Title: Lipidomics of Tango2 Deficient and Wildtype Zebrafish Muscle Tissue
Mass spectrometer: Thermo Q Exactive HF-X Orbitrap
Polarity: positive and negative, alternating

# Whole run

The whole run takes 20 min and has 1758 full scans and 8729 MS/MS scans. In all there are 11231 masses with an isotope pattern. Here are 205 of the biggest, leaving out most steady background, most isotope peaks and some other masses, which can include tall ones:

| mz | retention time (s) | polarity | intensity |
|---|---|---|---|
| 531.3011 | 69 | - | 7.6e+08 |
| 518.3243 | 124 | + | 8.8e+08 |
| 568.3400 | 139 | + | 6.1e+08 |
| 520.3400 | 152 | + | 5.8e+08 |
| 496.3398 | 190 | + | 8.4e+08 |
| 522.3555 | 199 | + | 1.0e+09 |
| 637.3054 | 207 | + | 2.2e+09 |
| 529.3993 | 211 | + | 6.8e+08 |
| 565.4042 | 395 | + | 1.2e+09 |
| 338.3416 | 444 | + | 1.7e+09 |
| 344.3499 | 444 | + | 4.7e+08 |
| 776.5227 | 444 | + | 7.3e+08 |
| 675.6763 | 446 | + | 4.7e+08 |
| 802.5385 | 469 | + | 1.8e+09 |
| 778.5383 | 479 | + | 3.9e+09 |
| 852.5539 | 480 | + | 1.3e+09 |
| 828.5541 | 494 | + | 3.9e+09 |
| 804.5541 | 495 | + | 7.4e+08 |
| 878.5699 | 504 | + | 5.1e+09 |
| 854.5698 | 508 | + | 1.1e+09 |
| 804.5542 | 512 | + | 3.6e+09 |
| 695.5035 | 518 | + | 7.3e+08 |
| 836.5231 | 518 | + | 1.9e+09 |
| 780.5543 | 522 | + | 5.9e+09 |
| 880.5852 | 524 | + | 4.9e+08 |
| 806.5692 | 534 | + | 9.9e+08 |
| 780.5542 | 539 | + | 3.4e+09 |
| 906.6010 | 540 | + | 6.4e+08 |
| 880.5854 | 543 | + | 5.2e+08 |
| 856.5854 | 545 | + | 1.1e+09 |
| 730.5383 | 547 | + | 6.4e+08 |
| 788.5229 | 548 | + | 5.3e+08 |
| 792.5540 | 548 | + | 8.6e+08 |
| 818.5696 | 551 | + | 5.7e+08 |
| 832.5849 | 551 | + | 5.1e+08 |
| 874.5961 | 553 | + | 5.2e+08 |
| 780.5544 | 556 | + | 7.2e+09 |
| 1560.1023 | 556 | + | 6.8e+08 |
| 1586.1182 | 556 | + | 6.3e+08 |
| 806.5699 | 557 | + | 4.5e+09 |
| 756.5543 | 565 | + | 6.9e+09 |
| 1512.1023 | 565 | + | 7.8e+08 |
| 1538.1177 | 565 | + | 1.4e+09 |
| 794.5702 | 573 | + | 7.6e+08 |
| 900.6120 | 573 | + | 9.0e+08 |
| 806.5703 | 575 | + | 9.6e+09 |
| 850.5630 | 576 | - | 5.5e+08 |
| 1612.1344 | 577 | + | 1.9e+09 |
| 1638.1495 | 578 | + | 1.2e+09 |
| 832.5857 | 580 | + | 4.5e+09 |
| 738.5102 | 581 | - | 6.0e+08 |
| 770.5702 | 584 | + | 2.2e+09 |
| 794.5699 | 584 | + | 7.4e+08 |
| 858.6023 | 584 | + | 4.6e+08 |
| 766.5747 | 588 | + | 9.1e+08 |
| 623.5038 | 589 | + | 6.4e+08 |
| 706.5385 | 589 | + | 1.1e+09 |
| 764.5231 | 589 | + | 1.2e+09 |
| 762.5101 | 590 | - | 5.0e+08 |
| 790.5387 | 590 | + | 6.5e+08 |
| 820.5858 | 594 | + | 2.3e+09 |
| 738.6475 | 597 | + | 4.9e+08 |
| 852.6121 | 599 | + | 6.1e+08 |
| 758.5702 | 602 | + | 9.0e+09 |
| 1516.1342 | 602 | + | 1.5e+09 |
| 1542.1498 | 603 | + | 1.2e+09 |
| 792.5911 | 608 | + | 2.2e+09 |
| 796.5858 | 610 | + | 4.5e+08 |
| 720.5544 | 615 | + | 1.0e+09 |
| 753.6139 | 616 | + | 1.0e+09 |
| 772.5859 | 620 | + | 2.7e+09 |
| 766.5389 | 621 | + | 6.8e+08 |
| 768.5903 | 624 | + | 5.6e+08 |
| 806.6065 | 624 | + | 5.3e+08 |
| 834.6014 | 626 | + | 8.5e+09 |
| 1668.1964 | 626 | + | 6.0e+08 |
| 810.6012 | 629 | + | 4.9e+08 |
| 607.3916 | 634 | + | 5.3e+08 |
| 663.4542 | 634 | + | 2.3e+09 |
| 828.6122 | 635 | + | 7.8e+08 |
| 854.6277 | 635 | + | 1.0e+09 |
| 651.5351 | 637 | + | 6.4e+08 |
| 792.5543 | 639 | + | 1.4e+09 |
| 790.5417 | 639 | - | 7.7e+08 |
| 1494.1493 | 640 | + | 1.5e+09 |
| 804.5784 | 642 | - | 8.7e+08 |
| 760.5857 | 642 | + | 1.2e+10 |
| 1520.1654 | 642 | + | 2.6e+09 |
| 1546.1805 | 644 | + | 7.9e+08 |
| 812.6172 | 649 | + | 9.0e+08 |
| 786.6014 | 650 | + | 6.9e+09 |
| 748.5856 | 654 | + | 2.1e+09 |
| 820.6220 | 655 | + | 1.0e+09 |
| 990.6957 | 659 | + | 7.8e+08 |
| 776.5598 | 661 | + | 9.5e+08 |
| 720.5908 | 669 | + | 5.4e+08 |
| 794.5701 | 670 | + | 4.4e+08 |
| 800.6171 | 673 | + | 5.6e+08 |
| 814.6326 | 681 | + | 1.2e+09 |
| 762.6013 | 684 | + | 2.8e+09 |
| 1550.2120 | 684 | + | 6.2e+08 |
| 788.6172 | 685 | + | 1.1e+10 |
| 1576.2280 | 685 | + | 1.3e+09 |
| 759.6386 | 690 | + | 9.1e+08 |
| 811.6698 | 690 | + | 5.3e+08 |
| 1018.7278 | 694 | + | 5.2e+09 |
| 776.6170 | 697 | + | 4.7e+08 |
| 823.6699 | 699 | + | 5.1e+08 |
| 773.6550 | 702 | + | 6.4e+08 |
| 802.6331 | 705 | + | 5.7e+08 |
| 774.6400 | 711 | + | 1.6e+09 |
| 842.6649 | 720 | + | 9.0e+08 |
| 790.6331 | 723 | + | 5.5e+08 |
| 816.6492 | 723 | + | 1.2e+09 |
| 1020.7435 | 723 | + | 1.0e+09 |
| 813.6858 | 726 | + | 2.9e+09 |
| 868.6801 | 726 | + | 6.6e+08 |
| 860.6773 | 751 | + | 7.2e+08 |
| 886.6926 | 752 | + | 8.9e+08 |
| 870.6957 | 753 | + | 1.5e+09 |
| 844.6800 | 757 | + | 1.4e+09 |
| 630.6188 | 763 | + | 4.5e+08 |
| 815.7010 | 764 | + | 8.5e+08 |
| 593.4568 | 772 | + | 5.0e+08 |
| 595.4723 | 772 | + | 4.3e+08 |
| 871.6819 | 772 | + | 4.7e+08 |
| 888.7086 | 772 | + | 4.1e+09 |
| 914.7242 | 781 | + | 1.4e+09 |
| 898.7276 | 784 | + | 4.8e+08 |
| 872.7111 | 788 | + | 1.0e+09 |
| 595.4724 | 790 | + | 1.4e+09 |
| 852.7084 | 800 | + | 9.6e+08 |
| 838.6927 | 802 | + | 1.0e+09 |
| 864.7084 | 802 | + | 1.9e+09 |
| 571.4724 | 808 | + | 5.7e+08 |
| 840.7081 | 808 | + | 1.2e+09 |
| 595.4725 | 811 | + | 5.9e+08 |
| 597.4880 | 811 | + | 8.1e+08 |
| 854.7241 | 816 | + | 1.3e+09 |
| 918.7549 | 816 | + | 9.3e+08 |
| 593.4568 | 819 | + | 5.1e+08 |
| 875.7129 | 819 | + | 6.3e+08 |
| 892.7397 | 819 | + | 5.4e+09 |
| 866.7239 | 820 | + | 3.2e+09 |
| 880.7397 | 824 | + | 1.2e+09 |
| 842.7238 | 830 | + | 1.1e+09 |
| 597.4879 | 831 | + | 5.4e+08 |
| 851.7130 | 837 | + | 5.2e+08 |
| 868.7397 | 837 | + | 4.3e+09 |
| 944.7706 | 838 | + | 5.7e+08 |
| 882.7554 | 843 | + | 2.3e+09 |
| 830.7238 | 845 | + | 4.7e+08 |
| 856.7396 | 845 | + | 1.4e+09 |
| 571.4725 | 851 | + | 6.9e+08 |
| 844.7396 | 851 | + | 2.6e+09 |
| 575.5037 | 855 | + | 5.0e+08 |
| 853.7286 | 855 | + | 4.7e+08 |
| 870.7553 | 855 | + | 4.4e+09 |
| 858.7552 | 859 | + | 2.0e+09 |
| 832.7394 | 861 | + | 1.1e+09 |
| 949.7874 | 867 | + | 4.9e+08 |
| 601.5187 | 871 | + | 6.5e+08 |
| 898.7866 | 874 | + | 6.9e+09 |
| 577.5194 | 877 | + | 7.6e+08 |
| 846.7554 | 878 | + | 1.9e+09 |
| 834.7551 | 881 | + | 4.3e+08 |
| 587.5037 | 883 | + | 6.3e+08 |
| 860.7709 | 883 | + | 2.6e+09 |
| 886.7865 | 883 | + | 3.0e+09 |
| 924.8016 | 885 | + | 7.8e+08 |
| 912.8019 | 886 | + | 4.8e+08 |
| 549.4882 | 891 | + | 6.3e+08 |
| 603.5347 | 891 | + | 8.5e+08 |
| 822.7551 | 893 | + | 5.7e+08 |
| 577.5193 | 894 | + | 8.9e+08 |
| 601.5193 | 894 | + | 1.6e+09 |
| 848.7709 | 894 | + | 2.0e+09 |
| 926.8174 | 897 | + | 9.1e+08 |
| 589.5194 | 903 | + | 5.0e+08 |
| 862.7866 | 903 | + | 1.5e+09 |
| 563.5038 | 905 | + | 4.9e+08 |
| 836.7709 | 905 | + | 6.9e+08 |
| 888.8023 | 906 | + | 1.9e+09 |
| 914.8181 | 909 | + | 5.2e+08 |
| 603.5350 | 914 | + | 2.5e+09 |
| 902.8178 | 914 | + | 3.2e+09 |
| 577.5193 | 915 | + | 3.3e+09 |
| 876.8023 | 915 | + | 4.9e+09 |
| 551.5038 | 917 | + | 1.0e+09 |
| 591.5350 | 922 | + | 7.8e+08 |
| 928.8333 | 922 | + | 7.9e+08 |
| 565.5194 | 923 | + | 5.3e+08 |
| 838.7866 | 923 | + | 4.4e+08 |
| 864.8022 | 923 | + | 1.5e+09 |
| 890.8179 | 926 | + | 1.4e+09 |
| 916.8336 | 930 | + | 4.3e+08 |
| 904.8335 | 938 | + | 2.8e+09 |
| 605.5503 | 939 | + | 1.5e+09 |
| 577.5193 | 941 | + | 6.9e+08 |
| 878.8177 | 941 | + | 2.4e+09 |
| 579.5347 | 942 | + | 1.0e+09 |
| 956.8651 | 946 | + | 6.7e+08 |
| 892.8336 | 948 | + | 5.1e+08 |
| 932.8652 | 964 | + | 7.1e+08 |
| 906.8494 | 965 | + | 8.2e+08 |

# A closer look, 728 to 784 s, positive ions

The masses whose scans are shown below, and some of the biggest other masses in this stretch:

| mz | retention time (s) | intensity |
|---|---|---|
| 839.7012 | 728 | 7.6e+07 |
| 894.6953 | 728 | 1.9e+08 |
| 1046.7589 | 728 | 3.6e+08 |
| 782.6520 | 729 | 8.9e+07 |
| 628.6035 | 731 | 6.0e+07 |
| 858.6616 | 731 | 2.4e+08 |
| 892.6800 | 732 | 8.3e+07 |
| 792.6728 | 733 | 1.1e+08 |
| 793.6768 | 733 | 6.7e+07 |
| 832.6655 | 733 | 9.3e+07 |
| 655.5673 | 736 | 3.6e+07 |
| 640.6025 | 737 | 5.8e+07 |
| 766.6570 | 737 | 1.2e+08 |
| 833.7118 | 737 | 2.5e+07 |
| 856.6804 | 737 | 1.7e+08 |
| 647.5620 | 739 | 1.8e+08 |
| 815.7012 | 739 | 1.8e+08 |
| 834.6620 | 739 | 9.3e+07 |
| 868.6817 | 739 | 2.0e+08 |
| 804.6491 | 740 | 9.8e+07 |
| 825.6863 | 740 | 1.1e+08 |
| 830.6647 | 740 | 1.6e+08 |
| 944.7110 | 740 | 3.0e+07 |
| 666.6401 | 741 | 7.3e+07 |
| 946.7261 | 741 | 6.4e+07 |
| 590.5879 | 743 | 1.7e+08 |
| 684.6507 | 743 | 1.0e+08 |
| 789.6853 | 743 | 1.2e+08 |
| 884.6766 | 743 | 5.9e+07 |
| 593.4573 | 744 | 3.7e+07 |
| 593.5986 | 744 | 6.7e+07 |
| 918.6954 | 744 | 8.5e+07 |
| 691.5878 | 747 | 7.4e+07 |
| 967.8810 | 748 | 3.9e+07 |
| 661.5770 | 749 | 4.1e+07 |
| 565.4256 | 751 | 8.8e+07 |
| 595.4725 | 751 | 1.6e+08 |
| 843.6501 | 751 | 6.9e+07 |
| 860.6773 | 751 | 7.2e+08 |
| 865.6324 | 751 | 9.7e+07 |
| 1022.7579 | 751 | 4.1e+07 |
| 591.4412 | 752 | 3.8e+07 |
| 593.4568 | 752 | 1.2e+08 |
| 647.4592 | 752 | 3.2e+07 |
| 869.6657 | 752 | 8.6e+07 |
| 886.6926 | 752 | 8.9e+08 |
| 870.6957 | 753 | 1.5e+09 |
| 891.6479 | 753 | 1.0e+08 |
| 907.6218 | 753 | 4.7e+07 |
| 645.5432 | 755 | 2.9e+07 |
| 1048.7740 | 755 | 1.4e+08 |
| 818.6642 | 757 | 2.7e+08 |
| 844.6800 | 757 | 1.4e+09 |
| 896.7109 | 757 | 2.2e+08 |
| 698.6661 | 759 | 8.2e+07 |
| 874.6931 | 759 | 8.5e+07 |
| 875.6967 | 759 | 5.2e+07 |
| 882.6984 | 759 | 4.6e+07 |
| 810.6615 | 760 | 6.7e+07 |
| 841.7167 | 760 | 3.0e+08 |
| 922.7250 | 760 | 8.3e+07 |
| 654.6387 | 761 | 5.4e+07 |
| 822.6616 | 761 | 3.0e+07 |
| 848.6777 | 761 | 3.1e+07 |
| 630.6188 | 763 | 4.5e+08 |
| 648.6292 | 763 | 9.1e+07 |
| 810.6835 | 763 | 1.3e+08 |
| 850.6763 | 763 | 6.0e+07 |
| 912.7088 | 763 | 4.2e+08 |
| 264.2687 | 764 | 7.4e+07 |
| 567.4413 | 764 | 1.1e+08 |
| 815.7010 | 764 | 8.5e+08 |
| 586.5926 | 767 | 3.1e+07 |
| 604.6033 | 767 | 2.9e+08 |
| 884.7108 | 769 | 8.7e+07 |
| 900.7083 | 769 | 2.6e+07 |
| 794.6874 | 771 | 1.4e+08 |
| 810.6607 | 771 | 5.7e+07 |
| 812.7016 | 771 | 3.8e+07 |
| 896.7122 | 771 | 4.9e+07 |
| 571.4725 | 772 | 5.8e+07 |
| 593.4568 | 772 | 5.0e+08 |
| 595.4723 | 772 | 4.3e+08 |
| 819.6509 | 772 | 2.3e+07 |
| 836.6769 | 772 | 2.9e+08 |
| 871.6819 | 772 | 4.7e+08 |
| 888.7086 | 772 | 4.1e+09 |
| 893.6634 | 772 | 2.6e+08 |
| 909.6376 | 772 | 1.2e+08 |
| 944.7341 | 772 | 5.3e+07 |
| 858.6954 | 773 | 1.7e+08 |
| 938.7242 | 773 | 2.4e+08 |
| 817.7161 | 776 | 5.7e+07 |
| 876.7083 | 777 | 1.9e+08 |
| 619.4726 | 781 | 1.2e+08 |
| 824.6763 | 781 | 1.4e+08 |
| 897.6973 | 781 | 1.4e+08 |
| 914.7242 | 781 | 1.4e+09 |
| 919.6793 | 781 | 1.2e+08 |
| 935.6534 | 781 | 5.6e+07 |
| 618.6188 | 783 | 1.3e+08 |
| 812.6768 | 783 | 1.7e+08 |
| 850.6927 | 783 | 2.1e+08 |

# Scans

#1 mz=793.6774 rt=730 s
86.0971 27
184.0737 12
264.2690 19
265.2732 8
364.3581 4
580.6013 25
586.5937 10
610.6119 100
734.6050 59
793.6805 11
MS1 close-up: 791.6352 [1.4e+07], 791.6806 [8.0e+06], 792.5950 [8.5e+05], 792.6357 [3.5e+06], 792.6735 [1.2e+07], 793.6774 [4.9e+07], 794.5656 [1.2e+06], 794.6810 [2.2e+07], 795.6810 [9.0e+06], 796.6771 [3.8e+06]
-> Best ion formula, uncertain: C48H90NO7+. What was isolated is the M+1 isotope of that ion.

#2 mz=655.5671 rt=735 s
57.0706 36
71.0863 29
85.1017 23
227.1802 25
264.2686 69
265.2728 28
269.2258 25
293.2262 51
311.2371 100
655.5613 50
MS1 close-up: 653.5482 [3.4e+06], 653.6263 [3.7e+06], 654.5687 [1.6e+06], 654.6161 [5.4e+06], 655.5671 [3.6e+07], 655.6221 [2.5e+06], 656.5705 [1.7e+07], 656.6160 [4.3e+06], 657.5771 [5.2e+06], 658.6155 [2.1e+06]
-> Best ion formula, uncertain: C41H76NaO4+. Another ion of the same compound would help confirm this. Estimated probability 0.70.
Peak assignments: m/z 57.0706 C4H9+ | m/z 71.0863 C5H11+ | m/z 85.1017 C6H13+ | m/z 227.1802 C17H23+ | m/z 311.2371 C20H32NaO+ | m/z 655.5613 C41H76NaO4+ precursor

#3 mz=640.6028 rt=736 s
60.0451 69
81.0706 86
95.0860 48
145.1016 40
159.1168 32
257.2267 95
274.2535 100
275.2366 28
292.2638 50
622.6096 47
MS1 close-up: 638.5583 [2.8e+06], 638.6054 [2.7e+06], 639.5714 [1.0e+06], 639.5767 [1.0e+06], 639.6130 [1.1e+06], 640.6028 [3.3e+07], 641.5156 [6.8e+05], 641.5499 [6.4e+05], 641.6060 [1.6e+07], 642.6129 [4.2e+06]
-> Ranked ion formulas (unconfirmed): C43H78NO2+, score 0.87. Assuming C43H78NO2+: peaks explained: 292.2638 C19H34NO+, 274.2535 C19H32N+, 257.2267 C19H29+, 159.1168 C12H15+, 145.1016 C11H13+, 95.0860 C7H11+, 81.0706 C6H9+.

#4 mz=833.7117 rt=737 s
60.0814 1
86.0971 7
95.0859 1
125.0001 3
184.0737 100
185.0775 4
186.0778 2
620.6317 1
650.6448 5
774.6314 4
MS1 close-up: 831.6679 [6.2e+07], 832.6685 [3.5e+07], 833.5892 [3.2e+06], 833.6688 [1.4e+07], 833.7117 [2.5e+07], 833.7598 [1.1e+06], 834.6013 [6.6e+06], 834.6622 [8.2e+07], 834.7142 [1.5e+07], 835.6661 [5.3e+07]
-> Likely formula C47H97N2O7P ([M+H]+, ion C47H98N2O7P+). Estimated probability 0.88.
Peak assignments: m/z 86.0971 C5H12N+ | m/z 184.0737 C5H15NO4P+

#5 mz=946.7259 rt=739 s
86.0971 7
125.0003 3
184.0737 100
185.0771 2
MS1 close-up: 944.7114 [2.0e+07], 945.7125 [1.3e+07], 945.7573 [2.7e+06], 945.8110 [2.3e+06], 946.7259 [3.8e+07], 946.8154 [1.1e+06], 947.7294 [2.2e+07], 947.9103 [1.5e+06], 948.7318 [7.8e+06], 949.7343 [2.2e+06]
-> Likely formula C56H100NO8P ([M+H]+, ion C56H101NO8P+). Estimated probability 0.85.
Peak assignments: m/z 86.0971 C5H12N+ | m/z 184.0737 C5H15NO4P+

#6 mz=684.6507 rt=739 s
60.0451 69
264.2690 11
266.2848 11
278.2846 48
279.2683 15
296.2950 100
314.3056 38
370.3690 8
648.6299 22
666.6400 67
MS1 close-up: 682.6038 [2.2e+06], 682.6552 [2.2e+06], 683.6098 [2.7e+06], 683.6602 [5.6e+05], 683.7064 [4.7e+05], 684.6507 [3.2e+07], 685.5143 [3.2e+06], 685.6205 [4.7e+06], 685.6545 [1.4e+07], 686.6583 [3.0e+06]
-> Tentatively the lipid Cer 42:0;O4 (C42H85NO5, [M+H]+). Estimated probability 0.86.
Peak assignments: m/z 60.0451 C2H6NO+ | m/z 264.2690 C18H34N+ | m/z 266.2848 C18H36N+ | m/z 278.2846 C19H36N+ | m/z 296.2950 C19H38NO+ | m/z 314.3056 C19H40NO2+ | m/z 370.3690 C23H48NO2+ | m/z 648.6299 C42H82NO3+ (2 H2O lost) | m/z 666.6400 C42H84NO4+ (H2O lost)

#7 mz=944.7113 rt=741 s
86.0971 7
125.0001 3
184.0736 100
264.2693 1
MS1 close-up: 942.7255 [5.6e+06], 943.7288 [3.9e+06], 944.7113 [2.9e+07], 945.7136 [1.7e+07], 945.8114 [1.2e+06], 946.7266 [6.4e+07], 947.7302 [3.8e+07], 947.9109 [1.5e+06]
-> Likely formula C56H98NO8P ([M+H]+, ion C56H99NO8P+). Estimated probability 0.90. Likely class: Glycerophospholipids.
Peak assignments: m/z 86.0971 C5H12N+ | m/z 184.0736 C5H15NO4P+

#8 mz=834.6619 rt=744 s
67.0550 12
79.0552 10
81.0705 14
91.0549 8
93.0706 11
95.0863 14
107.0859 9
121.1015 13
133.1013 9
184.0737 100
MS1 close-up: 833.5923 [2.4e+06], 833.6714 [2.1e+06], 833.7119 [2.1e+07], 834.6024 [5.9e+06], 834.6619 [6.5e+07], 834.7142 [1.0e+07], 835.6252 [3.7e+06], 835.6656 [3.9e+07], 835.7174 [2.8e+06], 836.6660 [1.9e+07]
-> By mass alone: 133.1013 C10H13+, 121.1015 C9H13+, 107.0859 C8H11+, 95.0863 C7H11+, 93.0706 C7H9+, 91.0549 C7H7+, 81.0705 C6H9+, 79.0552 C6H7+, 67.0550 C5H7+.

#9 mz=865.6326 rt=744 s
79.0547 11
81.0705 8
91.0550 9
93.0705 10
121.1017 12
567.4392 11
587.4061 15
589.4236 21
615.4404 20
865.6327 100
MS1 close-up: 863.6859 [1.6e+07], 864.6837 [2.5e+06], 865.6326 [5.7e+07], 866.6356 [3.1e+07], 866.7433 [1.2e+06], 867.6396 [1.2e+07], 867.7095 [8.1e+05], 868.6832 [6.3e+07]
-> Best ion formula, uncertain: C55H86NaO6+.
Peak assignments: m/z 79.0547 C6H7+ | m/z 81.0705 C6H9+ | m/z 91.0550 C7H7+ | m/z 93.0705 C7H9+ | m/z 121.1017 C9H13+ | m/z 567.4392 C35H60NaO4+ | m/z 589.4236 C37H58NaO4+ | m/z 615.4404 C39H60NaO4+ | m/z 865.6327 C55H86NaO6+ precursor

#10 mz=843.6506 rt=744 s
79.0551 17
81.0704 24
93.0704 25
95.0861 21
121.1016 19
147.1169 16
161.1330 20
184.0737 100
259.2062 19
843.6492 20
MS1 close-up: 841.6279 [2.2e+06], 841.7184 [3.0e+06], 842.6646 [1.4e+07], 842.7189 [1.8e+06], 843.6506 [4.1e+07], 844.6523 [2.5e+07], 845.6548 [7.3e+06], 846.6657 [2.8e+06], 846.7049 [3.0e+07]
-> Comes out with scan 9, and the two masses fit one molecule, C55H86O6, as [M+Na]+ there and [M+H]+ here. Going by this scan only: By mass alone: 161.1330 C12H17+, 147.1169 C11H15+, 121.1016 C9H13+, 95.0861 C7H11+, 93.0704 C7H9+, 81.0704 C6H9+, 79.0551 C6H7+.

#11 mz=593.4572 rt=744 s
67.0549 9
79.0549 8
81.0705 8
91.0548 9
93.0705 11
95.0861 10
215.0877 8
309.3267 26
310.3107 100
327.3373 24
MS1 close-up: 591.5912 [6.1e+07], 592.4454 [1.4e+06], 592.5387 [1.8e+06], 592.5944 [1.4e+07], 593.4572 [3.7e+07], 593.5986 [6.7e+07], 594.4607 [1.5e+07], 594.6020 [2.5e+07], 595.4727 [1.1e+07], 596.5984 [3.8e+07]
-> Best ion formula, uncertain: C39H61O4+. A better scan would help confirm this. Some main peaks are unassigned, so the spectrum may be mixed. The spectrum may be mixed.

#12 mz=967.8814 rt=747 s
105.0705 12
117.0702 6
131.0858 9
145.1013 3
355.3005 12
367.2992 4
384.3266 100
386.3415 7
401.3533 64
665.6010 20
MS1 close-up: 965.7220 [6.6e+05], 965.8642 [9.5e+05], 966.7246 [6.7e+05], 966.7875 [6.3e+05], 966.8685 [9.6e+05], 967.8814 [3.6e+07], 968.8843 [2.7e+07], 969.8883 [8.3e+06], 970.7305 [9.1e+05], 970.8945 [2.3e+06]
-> By mass alone: 131.0858 C10H11+, 117.0702 C9H9+, 105.0705 C8H9+.

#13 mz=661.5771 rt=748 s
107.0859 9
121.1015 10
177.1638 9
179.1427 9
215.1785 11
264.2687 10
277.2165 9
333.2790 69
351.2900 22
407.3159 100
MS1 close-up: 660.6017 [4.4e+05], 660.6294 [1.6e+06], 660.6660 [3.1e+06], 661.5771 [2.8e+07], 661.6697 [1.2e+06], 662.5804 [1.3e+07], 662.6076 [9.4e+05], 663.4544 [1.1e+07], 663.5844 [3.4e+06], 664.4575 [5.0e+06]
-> Best ion formula, uncertain: C42H77O5+. Estimated probability 0.69.
Peak assignments: m/z 107.0859 C8H11+ | m/z 121.1015 C9H13+ | m/z 177.1638 C13H21+ | m/z 277.2165 C18H29O2+ | m/z 333.2790 C22H37O2+ | m/z 351.2900 C22H39O3+ | m/z 407.3159 C25H43O4+

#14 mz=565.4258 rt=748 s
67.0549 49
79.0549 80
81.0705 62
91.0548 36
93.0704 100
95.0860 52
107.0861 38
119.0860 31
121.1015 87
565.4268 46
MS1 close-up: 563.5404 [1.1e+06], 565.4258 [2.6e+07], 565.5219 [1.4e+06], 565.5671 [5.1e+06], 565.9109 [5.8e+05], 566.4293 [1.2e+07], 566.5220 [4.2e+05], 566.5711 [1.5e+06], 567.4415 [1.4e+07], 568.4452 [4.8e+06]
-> Best ion formula, uncertain: C37H57O4+. Estimated probability 0.69.
Peak assignments: m/z 67.0549 C5H7+ | m/z 79.0549 C6H7+ | m/z 81.0705 C6H9+ | m/z 91.0548 C7H7+ | m/z 93.0704 C7H9+ | m/z 95.0860 C7H11+ | m/z 107.0861 C8H11+ | m/z 119.0860 C9H11+ | m/z 121.1015 C9H13+ | m/z 565.4268 C37H57O4+ precursor

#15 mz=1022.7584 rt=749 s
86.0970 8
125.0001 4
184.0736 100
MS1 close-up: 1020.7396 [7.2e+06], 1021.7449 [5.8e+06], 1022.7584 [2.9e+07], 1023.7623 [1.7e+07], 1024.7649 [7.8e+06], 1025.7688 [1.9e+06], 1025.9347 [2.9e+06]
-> Likely the lipid PC 54:10 (C62H104NO8P, [M+H]+). Estimated probability 0.72.
Peak assignments: m/z 86.0970 C5H12N+ | m/z 184.0736 C5H15NO4P+

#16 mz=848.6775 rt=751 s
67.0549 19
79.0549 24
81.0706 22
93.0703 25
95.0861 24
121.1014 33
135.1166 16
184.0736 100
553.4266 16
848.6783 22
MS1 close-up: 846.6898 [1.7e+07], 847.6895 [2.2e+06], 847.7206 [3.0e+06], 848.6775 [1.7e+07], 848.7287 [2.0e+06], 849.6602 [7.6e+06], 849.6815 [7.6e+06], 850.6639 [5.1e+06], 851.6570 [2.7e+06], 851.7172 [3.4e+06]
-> By mass alone: 121.1014 C9H13+, 95.0861 C7H11+, 93.0703 C7H9+, 81.0706 C6H9+, 79.0549 C6H7+, 67.0549 C5H7+.

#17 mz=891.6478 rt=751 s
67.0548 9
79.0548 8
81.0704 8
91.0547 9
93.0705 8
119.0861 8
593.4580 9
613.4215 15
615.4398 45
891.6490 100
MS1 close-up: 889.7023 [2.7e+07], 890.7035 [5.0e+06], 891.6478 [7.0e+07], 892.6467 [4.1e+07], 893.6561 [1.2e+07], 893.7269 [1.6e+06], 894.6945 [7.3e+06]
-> Likely formula C57H88O6 ([M+Na]+, ion C57H88NaO6+). Estimated probability 0.93. Likely class: Glycerolipids.
Peak assignments: m/z 67.0548 C5H7+ | m/z 79.0548 C6H7+ | m/z 81.0704 C6H9+ | m/z 91.0547 C7H7+ | m/z 93.0705 C7H9+ | m/z 119.0861 C9H11+ | m/z 615.4398 C39H60NaO4+ | m/z 891.6490 C57H88NaO6+ precursor

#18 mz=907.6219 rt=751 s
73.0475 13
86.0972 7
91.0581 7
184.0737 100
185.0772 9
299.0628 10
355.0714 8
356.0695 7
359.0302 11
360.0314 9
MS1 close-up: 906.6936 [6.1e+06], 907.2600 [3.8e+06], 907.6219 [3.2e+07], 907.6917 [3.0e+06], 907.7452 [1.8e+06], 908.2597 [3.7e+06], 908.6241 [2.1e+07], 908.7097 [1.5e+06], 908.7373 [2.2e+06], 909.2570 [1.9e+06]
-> Appears at about the same time as scan 17, and the two masses fit one molecule, C57H88O6, as [M+Na]+ there and [M+K]+ here. Going by this scan only: By mass alone: 86.0972 C5H12N+.

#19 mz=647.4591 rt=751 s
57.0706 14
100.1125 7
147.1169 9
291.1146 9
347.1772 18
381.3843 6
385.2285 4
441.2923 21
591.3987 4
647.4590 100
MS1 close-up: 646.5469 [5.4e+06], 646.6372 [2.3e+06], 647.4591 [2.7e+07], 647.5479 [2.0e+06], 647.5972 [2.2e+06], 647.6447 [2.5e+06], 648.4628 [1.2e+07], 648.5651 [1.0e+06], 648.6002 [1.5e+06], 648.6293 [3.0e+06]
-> Likely formula C42H63O3P ([M+H]+, ion C42H64O3P+). Estimated probability 0.91. Likely class: Benzene and substituted derivatives. A better scan would help confirm this.
Peak assignments: m/z 57.0706 C4H9+ | m/z 147.1169 C11H15+ | m/z 591.3987 C38H56O3P+ (C4H8 lost) | m/z 647.4590 C42H64O3P+ precursor

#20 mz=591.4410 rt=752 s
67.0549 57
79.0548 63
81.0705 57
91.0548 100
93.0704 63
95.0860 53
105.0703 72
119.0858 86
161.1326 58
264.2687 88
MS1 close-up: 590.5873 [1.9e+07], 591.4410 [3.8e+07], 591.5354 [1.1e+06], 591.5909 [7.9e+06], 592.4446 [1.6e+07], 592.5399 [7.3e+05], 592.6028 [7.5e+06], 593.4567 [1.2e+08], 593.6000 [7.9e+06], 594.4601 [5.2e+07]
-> By mass alone: 161.1326 C12H17+, 119.0858 C9H11+, 105.0703 C8H9+, 95.0860 C7H11+, 93.0704 C7H9+, 91.0548 C7H7+, 81.0705 C6H9+, 79.0548 C6H7+, 67.0549 C5H7+.

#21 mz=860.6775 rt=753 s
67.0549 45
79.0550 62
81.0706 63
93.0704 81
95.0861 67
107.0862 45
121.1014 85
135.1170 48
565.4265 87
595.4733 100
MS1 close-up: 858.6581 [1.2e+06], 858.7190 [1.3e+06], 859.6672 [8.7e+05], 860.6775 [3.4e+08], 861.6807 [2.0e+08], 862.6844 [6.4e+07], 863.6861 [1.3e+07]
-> Appears at about the same time as scan 9, and the two masses fit one molecule, C55H86O6, as [M+Na]+ there and [M+NH4]+ here. Lipid: TG 52:10 (C55H86O6, [M+NH4]+).
Peak assignments: m/z 67.0549 C5H7+ | m/z 79.0550 C6H7+ | m/z 81.0706 C6H9+ | m/z 93.0704 C7H9+ | m/z 95.0861 C7H11+ | m/z 107.0862 C8H11+ | m/z 121.1014 C9H13+ | m/z 135.1170 C10H15+ | m/z 565.4265 C37H57O4+ | m/z 595.4733 C39H63O4+

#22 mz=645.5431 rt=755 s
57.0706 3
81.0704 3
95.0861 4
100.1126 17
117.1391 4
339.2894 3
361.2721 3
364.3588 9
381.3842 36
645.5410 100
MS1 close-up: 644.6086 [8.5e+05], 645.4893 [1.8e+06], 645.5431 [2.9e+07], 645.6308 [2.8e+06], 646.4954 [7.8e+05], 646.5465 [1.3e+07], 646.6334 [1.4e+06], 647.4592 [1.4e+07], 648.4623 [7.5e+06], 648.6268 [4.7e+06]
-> Ranked ion formulas (unconfirmed): C36H73N2O7+, score 0.27. By mass alone: 117.1391 C6H17N2+, 100.1126 C6H14N+, 95.0861 C7H11+, 81.0704 C6H9+, 57.0706 C4H9+.

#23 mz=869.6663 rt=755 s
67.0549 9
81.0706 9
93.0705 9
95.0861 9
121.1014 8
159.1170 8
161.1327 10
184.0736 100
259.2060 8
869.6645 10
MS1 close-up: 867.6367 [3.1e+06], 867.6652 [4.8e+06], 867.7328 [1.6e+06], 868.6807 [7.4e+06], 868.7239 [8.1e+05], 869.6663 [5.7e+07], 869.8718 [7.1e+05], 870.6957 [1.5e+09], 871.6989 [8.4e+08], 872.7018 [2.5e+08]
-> Elutes with scan 17, and the two masses fit one molecule, C57H88O6, as [M+Na]+ there and [M+H]+ here. Without that clue: By mass alone: 161.1327 C12H17+, 159.1170 C12H15+, 121.1014 C9H13+, 95.0861 C7H11+, 93.0705 C7H9+, 81.0706 C6H9+, 67.0549 C5H7+.

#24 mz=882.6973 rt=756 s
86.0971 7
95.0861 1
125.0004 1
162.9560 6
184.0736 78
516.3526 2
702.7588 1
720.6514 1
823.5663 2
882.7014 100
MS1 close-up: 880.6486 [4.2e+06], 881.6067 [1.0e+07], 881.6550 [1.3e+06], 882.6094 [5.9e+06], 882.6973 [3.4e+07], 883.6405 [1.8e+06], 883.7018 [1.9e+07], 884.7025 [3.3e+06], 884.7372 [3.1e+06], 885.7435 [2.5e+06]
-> Best ion formula, uncertain: C51H97NO8P+. Estimated probability 0.84. Likely class: Glycerophospholipids.
Peak assignments: m/z 86.0971 C5H12N+ | m/z 184.0736 C5H15NO4P+ | m/z 882.7014 C51H97NO8P+ precursor

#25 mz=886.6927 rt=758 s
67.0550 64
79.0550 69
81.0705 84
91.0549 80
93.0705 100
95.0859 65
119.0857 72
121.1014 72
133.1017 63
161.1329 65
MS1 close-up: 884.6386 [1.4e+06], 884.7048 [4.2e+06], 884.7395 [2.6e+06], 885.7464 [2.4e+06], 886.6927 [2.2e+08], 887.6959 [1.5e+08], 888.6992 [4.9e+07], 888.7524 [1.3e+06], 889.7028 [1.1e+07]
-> Appears at about the same time as scan 17, and together they fit one molecule, C57H88O6, as [M+Na]+ there and [M+NH4]+ here. Lipid: TG 54:11 (C57H88O6, [M+NH4]+). Sum composition; the individual chains are not resolved.
Peak assignments: m/z 67.0550 C5H7+ | m/z 79.0550 C6H7+ | m/z 81.0705 C6H9+ | m/z 91.0549 C7H7+ | m/z 93.0705 C7H9+ | m/z 95.0859 C7H11+ | m/z 119.0857 C9H11+ | m/z 121.1014 C9H13+ | m/z 133.1017 C10H13+ | m/z 161.1329 C12H17+

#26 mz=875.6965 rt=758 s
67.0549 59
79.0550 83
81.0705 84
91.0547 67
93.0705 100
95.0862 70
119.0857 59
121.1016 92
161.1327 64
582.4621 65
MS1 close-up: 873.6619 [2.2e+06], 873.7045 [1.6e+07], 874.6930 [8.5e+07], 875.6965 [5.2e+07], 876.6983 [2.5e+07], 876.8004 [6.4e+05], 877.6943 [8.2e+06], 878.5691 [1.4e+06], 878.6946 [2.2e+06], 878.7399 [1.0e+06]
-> Best ion formula, uncertain: C56H92NO6+.

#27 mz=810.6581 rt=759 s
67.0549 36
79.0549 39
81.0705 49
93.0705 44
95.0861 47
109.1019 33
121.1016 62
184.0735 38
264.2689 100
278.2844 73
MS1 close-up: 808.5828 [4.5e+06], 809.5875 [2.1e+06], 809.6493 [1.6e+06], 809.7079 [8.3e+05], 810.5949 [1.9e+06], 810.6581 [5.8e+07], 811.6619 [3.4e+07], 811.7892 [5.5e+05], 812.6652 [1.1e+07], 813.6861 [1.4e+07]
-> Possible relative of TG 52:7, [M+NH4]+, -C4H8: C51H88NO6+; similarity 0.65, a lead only. By mass alone: 121.1016 C9H13+, 109.1019 C8H13+, 95.0861 C7H11+, 93.0705 C7H9+, 81.0705 C6H9+, 79.0549 C6H7+, 67.0549 C5H7+.

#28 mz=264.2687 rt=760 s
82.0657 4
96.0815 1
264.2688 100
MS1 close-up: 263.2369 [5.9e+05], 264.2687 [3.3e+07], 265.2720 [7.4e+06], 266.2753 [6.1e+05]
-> Ion formula C18H34N+; adduct and structure open. Possibly formed in the source. Estimated probability 1.00.
Peak assignments: m/z 82.0657 C5H8N+ | m/z 96.0815 C6H10N+ | m/z 264.2688 C18H34N+ precursor

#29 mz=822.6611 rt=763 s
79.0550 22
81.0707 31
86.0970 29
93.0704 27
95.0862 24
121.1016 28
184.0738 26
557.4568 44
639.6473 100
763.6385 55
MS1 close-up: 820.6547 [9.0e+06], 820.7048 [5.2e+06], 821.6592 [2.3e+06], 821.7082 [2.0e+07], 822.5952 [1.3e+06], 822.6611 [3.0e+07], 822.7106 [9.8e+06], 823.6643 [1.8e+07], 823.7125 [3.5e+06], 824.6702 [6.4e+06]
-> Best ion formula, uncertain: C52H88NO6+. Estimated probability 0.55.
Peak assignments: m/z 79.0550 C6H7+ | m/z 81.0707 C6H9+ | m/z 93.0704 C7H9+ | m/z 95.0862 C7H11+ | m/z 121.1016 C9H13+ | m/z 557.4568 C36H61O4+ | m/z 639.6473 C45H83O+

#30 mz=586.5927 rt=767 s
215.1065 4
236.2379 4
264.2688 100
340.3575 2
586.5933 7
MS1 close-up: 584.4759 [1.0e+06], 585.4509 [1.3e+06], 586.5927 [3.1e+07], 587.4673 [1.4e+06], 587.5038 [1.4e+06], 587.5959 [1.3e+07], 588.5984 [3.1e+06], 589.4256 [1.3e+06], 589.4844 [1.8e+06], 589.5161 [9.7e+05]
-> Likely formula C40H79NO3 ([M+H-2H2O]+, ion C40H76NO+). Estimated probability 0.86. Likely class: Sphingolipids.
Peak assignments: m/z 264.2688 C18H34N+ | m/z 586.5933 C40H76NO+ precursor

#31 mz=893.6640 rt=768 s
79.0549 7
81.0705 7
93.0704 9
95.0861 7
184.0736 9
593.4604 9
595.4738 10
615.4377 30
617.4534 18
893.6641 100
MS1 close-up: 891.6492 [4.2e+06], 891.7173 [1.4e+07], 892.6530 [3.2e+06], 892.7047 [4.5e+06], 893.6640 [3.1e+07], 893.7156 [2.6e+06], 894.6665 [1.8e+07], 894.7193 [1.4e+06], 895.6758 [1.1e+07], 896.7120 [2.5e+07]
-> Ion formula C57H90NaO6+; adduct and structure open. Estimated probability 0.96. Likely class: Glycerolipids.
Peak assignments: m/z 79.0549 C6H7+ | m/z 81.0705 C6H9+ | m/z 93.0704 C7H9+ | m/z 95.0861 C7H11+ | m/z 593.4604 C39H61O4+ | m/z 893.6641 C57H90NaO6+ precursor

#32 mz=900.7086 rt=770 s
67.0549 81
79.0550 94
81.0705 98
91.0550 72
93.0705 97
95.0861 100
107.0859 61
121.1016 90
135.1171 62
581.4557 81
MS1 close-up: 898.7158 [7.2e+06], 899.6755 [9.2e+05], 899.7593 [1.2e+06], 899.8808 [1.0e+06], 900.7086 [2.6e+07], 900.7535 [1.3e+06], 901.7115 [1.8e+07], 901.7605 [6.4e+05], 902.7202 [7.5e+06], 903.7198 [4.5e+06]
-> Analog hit: TG 60:12 | [M+NH4]+ | delta -68.0626 | -C5H8. That gives C58H90O6 ([M+NH4]+). The link is tentative.
Peak assignments: m/z 67.0549 C5H7+ | m/z 79.0550 C6H7+ | m/z 81.0705 C6H9+ | m/z 91.0550 C7H7+ | m/z 93.0705 C7H9+ | m/z 95.0861 C7H11+ | m/z 107.0859 C8H11+ | m/z 121.1016 C9H13+ | m/z 135.1171 C10H15+

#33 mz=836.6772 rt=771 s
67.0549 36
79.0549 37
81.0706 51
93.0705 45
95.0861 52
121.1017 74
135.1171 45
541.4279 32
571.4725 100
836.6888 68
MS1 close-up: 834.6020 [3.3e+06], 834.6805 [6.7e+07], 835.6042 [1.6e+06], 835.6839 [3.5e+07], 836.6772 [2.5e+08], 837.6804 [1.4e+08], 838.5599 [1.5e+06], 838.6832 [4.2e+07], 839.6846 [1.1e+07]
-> Best ion formula, uncertain: C53H90NO6+.
Peak assignments: m/z 67.0549 C5H7+ | m/z 79.0549 C6H7+ | m/z 81.0706 C6H9+ | m/z 93.0705 C7H9+ | m/z 95.0861 C7H11+ | m/z 121.1017 C9H13+ | m/z 135.1171 C10H15+ | m/z 541.4279 C35H57O4+ | m/z 571.4725 C37H63O4+ | m/z 836.6888 C53H90NO6+ precursor

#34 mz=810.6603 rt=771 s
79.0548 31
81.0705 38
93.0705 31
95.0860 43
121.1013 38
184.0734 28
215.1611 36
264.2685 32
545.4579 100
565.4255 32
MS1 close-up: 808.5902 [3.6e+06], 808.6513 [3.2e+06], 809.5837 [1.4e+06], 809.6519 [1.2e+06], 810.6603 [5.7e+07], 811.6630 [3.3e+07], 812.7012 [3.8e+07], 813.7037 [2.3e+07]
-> [M+NH4]+ of TG 48:7, C51H84O6 (rule-based lipid annotation).
Peak assignments: m/z 79.0548 C6H7+ | m/z 81.0705 C6H9+ | m/z 93.0705 C7H9+ | m/z 95.0860 C7H11+ | m/z 121.1013 C9H13+ | m/z 545.4579 C35H61O4+ | m/z 565.4255 C37H57O4+

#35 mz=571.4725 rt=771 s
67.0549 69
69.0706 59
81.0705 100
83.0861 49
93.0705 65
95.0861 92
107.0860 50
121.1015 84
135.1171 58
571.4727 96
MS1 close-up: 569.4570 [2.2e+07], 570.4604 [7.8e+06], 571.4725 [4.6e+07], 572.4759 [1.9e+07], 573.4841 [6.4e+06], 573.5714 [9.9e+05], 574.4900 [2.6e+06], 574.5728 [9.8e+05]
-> Appears at about the same time as scan 33, whose fragments include this mass, so it may be a piece broken off in the ion source. Without that clue: Ion formula C37H63O4+; adduct and structure open. Estimated probability 0.97.
Peak assignments: m/z 67.0549 C5H7+ | m/z 69.0706 C5H9+ | m/z 81.0705 C6H9+ | m/z 83.0861 C6H11+ | m/z 93.0705 C7H9+ | m/z 95.0861 C7H11+ | m/z 107.0860 C8H11+ | m/z 121.1015 C9H13+ | m/z 135.1171 C10H15+ | m/z 571.4727 C37H63O4+ precursor

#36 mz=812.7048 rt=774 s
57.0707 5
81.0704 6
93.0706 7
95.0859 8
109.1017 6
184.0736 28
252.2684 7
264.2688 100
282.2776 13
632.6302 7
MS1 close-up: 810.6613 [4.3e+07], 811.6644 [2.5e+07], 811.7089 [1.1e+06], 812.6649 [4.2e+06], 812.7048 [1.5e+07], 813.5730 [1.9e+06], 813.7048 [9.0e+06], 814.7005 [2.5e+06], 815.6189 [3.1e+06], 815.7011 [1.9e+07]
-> By mass alone: 109.1017 C8H13+, 95.0859 C7H11+, 93.0706 C7H9+, 81.0704 C6H9+, 57.0707 C4H9+.

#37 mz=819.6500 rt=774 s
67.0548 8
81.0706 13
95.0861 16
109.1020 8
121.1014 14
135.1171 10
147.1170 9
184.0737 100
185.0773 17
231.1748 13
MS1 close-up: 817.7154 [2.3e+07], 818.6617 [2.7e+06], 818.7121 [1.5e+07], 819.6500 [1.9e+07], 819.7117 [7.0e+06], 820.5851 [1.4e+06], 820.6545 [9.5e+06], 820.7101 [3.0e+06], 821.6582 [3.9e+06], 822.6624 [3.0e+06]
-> By mass alone: 147.1170 C11H15+, 135.1171 C10H15+, 121.1014 C9H13+, 109.1020 C8H13+, 95.0861 C7H11+, 81.0706 C6H9+, 67.0548 C5H7+.

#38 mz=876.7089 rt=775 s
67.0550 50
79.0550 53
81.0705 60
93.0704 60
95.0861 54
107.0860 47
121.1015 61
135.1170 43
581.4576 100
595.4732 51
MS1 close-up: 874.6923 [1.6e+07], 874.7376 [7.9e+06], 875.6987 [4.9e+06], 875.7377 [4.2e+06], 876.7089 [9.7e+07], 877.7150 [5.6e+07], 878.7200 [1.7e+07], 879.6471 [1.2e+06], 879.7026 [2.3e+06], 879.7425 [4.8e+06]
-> triacylglycerol; TG 53:9; C56H90O6; [M+NH4]+.
Peak assignments: m/z 67.0550 C5H7+ | m/z 79.0550 C6H7+ | m/z 81.0705 C6H9+ | m/z 93.0704 C7H9+ | m/z 95.0861 C7H11+ | m/z 107.0860 C8H11+ | m/z 121.1015 C9H13+ | m/z 135.1170 C10H15+ | m/z 581.4576 C38H61O4+ | m/z 595.4732 C39H63O4+

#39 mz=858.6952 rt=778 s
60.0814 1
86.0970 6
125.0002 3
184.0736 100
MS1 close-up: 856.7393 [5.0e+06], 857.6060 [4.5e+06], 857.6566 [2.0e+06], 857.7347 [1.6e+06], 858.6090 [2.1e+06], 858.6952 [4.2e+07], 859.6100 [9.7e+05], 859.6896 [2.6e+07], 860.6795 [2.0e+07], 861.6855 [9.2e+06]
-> Likely formula C49H96NO8P ([M+H]+, ion C49H97NO8P+). Estimated probability 0.91. Likely class: Glycerophospholipids.
Peak assignments: m/z 86.0970 C5H12N+ | m/z 184.0736 C5H15NO4P+

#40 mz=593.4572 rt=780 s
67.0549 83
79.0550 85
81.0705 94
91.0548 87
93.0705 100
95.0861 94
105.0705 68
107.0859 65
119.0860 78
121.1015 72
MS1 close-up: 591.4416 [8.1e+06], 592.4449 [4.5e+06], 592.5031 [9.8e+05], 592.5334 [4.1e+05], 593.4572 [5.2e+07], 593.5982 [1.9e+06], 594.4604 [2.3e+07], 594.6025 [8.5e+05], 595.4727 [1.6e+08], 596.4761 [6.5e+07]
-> Ion formula C39H61O4+; adduct and structure open. Estimated probability 0.91.
Peak assignments: m/z 67.0549 C5H7+ | m/z 79.0550 C6H7+ | m/z 81.0705 C6H9+ | m/z 91.0548 C7H7+ | m/z 93.0705 C7H9+ | m/z 95.0861 C7H11+ | m/z 105.0705 C8H9+ | m/z 107.0859 C8H11+ | m/z 119.0860 C9H11+ | m/z 121.1015 C9H13+

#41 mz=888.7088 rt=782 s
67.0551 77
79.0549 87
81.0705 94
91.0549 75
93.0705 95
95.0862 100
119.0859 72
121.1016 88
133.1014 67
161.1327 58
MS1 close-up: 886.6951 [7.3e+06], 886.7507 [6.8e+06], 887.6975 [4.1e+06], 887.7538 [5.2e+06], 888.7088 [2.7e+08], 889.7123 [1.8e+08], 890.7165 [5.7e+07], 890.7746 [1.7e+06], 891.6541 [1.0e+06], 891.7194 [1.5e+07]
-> This mass peaks at the same time as that of scan 31, and the two masses fit one molecule, C57H90O6, as [M+Na]+ there and [M+NH4]+ here. So this ion is probably C57H94NO6+.
Peak assignments: m/z 67.0551 C5H7+ | m/z 79.0549 C6H7+ | m/z 81.0705 C6H9+ | m/z 91.0549 C7H7+ | m/z 93.0705 C7H9+ | m/z 95.0862 C7H11+ | m/z 119.0859 C9H11+ | m/z 121.1016 C9H13+ | m/z 133.1014 C10H13+ | m/z 161.1327 C12H17+

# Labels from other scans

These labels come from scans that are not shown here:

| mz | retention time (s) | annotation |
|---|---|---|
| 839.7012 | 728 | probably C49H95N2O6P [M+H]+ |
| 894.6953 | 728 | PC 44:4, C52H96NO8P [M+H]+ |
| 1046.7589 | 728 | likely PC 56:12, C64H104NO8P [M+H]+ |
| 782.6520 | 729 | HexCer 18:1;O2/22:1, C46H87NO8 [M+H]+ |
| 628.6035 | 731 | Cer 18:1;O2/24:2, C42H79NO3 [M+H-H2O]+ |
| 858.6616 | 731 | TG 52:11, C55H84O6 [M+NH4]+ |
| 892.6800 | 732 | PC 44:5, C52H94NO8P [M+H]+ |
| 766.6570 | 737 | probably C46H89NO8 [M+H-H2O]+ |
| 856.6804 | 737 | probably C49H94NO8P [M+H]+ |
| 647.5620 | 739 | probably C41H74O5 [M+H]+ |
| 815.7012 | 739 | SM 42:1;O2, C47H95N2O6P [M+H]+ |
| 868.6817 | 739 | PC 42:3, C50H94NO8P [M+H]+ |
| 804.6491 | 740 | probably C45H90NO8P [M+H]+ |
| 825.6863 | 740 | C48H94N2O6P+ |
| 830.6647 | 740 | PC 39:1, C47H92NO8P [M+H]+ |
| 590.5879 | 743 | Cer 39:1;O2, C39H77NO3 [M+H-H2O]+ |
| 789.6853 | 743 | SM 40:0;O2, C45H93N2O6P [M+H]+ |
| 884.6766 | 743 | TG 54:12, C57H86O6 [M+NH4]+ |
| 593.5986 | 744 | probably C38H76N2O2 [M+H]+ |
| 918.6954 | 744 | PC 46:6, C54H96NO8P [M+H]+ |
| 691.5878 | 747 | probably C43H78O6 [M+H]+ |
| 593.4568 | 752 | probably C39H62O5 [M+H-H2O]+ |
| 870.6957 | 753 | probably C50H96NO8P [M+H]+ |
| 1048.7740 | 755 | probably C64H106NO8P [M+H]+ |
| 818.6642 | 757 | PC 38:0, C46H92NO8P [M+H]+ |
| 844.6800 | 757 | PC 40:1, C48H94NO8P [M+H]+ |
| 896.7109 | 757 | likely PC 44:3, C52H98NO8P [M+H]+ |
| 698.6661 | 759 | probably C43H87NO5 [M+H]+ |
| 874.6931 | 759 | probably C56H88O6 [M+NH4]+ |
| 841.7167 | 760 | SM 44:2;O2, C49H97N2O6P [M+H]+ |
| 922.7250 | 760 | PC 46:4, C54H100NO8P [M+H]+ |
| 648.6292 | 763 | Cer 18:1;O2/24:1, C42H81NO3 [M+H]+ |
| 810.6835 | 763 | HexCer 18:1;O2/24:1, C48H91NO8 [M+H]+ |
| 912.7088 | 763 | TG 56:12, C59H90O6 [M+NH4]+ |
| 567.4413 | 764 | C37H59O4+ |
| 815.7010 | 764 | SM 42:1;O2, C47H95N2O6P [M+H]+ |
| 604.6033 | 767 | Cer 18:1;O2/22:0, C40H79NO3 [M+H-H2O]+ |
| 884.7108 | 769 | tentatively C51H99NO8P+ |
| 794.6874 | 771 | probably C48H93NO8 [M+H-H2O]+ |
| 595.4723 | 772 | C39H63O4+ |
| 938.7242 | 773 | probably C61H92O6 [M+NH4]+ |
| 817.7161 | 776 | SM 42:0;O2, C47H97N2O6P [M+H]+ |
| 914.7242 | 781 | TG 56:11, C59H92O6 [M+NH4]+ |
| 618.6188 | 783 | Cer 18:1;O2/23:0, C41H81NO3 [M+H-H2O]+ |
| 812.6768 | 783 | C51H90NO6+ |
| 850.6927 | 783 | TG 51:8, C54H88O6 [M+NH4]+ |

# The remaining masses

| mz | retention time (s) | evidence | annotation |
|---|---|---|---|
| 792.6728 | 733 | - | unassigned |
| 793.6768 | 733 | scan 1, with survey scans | probably an isotope peak of 792.6728 |
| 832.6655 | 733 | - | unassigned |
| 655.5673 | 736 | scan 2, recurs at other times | tentatively C41H76NaO4+ (perhaps background, or a peak's tail) |
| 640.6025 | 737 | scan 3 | unassigned |
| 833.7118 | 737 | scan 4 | probably C47H97N2O7P [M+H]+ |
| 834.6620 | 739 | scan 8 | unassigned |
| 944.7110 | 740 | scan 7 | probably C56H98NO8P [M+H]+ |
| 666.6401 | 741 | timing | probably [M+H-H2O]+ of the molecule that gives 684.6507 (tentatively Cer 42:0;O4) |
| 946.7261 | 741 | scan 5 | probably C56H100NO8P [M+H]+ |
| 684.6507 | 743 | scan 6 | tentatively Cer 42:0;O4, C42H85NO5 [M+H]+ |
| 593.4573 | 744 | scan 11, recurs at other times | tentatively C39H61O4+ (the spectrum may be mixed) (perhaps background, or a peak's tail) |
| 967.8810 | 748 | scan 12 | unassigned |
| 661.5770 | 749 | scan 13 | tentatively C42H77O5+ |
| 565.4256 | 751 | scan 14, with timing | C37H57O4+, probably an in-source fragment of the molecule that gives 860.6773 (TG 52:10) |
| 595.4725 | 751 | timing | probably an in-source fragment of the molecule that gives 860.6773 (TG 52:10) |
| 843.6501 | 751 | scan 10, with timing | probably [M+H]+ of the molecule that gives 860.6773 (TG 52:10) |
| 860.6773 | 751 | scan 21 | TG 52:10, C55H86O6 [M+NH4]+ |
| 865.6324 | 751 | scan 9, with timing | probably [M+Na]+ of the molecule that gives 860.6773 (TG 52:10) |
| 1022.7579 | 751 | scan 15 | likely PC 54:10, C62H104NO8P [M+H]+ |
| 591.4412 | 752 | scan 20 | unassigned |
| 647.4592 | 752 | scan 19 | probably C42H63O3P [M+H]+ |
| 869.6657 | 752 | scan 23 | unassigned |
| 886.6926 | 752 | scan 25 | TG 54:11, C57H88O6 [M+NH4]+ |
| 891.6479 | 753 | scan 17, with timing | probably [M+Na]+ of the molecule that gives 886.6926 (TG 54:11) |
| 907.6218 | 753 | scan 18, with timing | probably [M+K]+ of the molecule that gives 886.6926 (TG 54:11) |
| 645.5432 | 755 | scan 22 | unassigned |
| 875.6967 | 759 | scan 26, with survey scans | probably an isotope peak of 874.6931 |
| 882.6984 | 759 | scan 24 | tentatively C51H97NO8P+ |
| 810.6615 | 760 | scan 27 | unassigned |
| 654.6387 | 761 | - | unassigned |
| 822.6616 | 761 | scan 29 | tentatively C52H88NO6+ |
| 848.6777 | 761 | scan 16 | unassigned |
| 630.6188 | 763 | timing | probably [M+H-H2O]+ of the molecule that gives 648.6292 (Cer 18:1;O2/24:1) |
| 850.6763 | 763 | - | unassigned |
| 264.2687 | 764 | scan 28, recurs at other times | C18H34N+ (perhaps background, or a peak's tail) |
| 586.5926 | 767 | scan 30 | probably C40H79NO3 [M+H-2H2O]+ |
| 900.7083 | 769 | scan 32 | probably C58H90O6 [M+NH4]+ |
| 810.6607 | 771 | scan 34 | TG 48:7, C51H84O6 [M+NH4]+ |
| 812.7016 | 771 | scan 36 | unassigned |
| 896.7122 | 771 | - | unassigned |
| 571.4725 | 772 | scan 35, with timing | C37H63O4+, probably an in-source fragment of the molecule that gives 836.6769 (tentatively C53H90NO6+) |
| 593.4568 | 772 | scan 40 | C39H61O4+ |
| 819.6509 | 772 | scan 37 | unassigned |
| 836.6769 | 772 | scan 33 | tentatively C53H90NO6+ |
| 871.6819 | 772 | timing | probably [M+H]+ of the molecule that gives 888.7086 (tentatively C57H90O6) |
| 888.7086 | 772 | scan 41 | tentatively C57H94NO6+, which with 871.6819, 893.6634 and 909.6376 fits [M+NH4]+ of C57H90O6 |
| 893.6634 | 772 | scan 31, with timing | probably [M+Na]+ of the molecule that gives 888.7086 (tentatively C57H90O6) |
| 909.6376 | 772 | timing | probably [M+K]+ of the molecule that gives 888.7086 (tentatively C57H90O6) |
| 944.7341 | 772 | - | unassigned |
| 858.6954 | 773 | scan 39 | probably C49H96NO8P [M+H]+ |
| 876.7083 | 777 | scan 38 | TG 53:9, C56H90O6 [M+NH4]+ |
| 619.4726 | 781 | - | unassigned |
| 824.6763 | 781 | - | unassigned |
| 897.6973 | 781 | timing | probably [M+H]+ of the molecule that gives 914.7242 (TG 56:11) |
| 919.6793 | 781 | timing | probably [M+Na]+ of the molecule that gives 914.7242 (TG 56:11) |
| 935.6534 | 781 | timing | probably [M+K]+ of the molecule that gives 914.7242 (TG 56:11) |

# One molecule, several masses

- At 743 s, 2 masses probably come from one molecule, tentatively Cer 42:0;O4 (C42H85NO5): 684.6507 [M+H]+ and 666.6401 [M+H-H2O]+.
- At 751 s, 5 masses probably come from one molecule, TG 52:10 (C55H86O6): 860.6773 [M+NH4]+, 843.6501 [M+H]+, 865.6324 [M+Na]+, 565.4256 fragment and 595.4725 fragment.
- At 752 s, 3 masses probably come from one molecule, TG 54:11 (C57H88O6): 886.6926 [M+NH4]+, 891.6479 [M+Na]+ and 907.6218 [M+K]+.
- At 763 s, 2 masses probably come from one molecule, Cer 18:1;O2/24:1 (C42H81NO3): 648.6292 [M+H]+ and 630.6188 [M+H-H2O]+.
- At 772 s, 4 masses probably come from one molecule, C57H90O6: 888.7086 [M+NH4]+, 871.6819 [M+H]+, 893.6634 [M+Na]+ and 909.6376 [M+K]+.
- At 781 s, 4 masses probably come from one molecule, TG 56:11 (C59H92O6): 914.7242 [M+NH4]+, 897.6973 [M+H]+, 919.6793 [M+Na]+ and 935.6534 [M+K]+.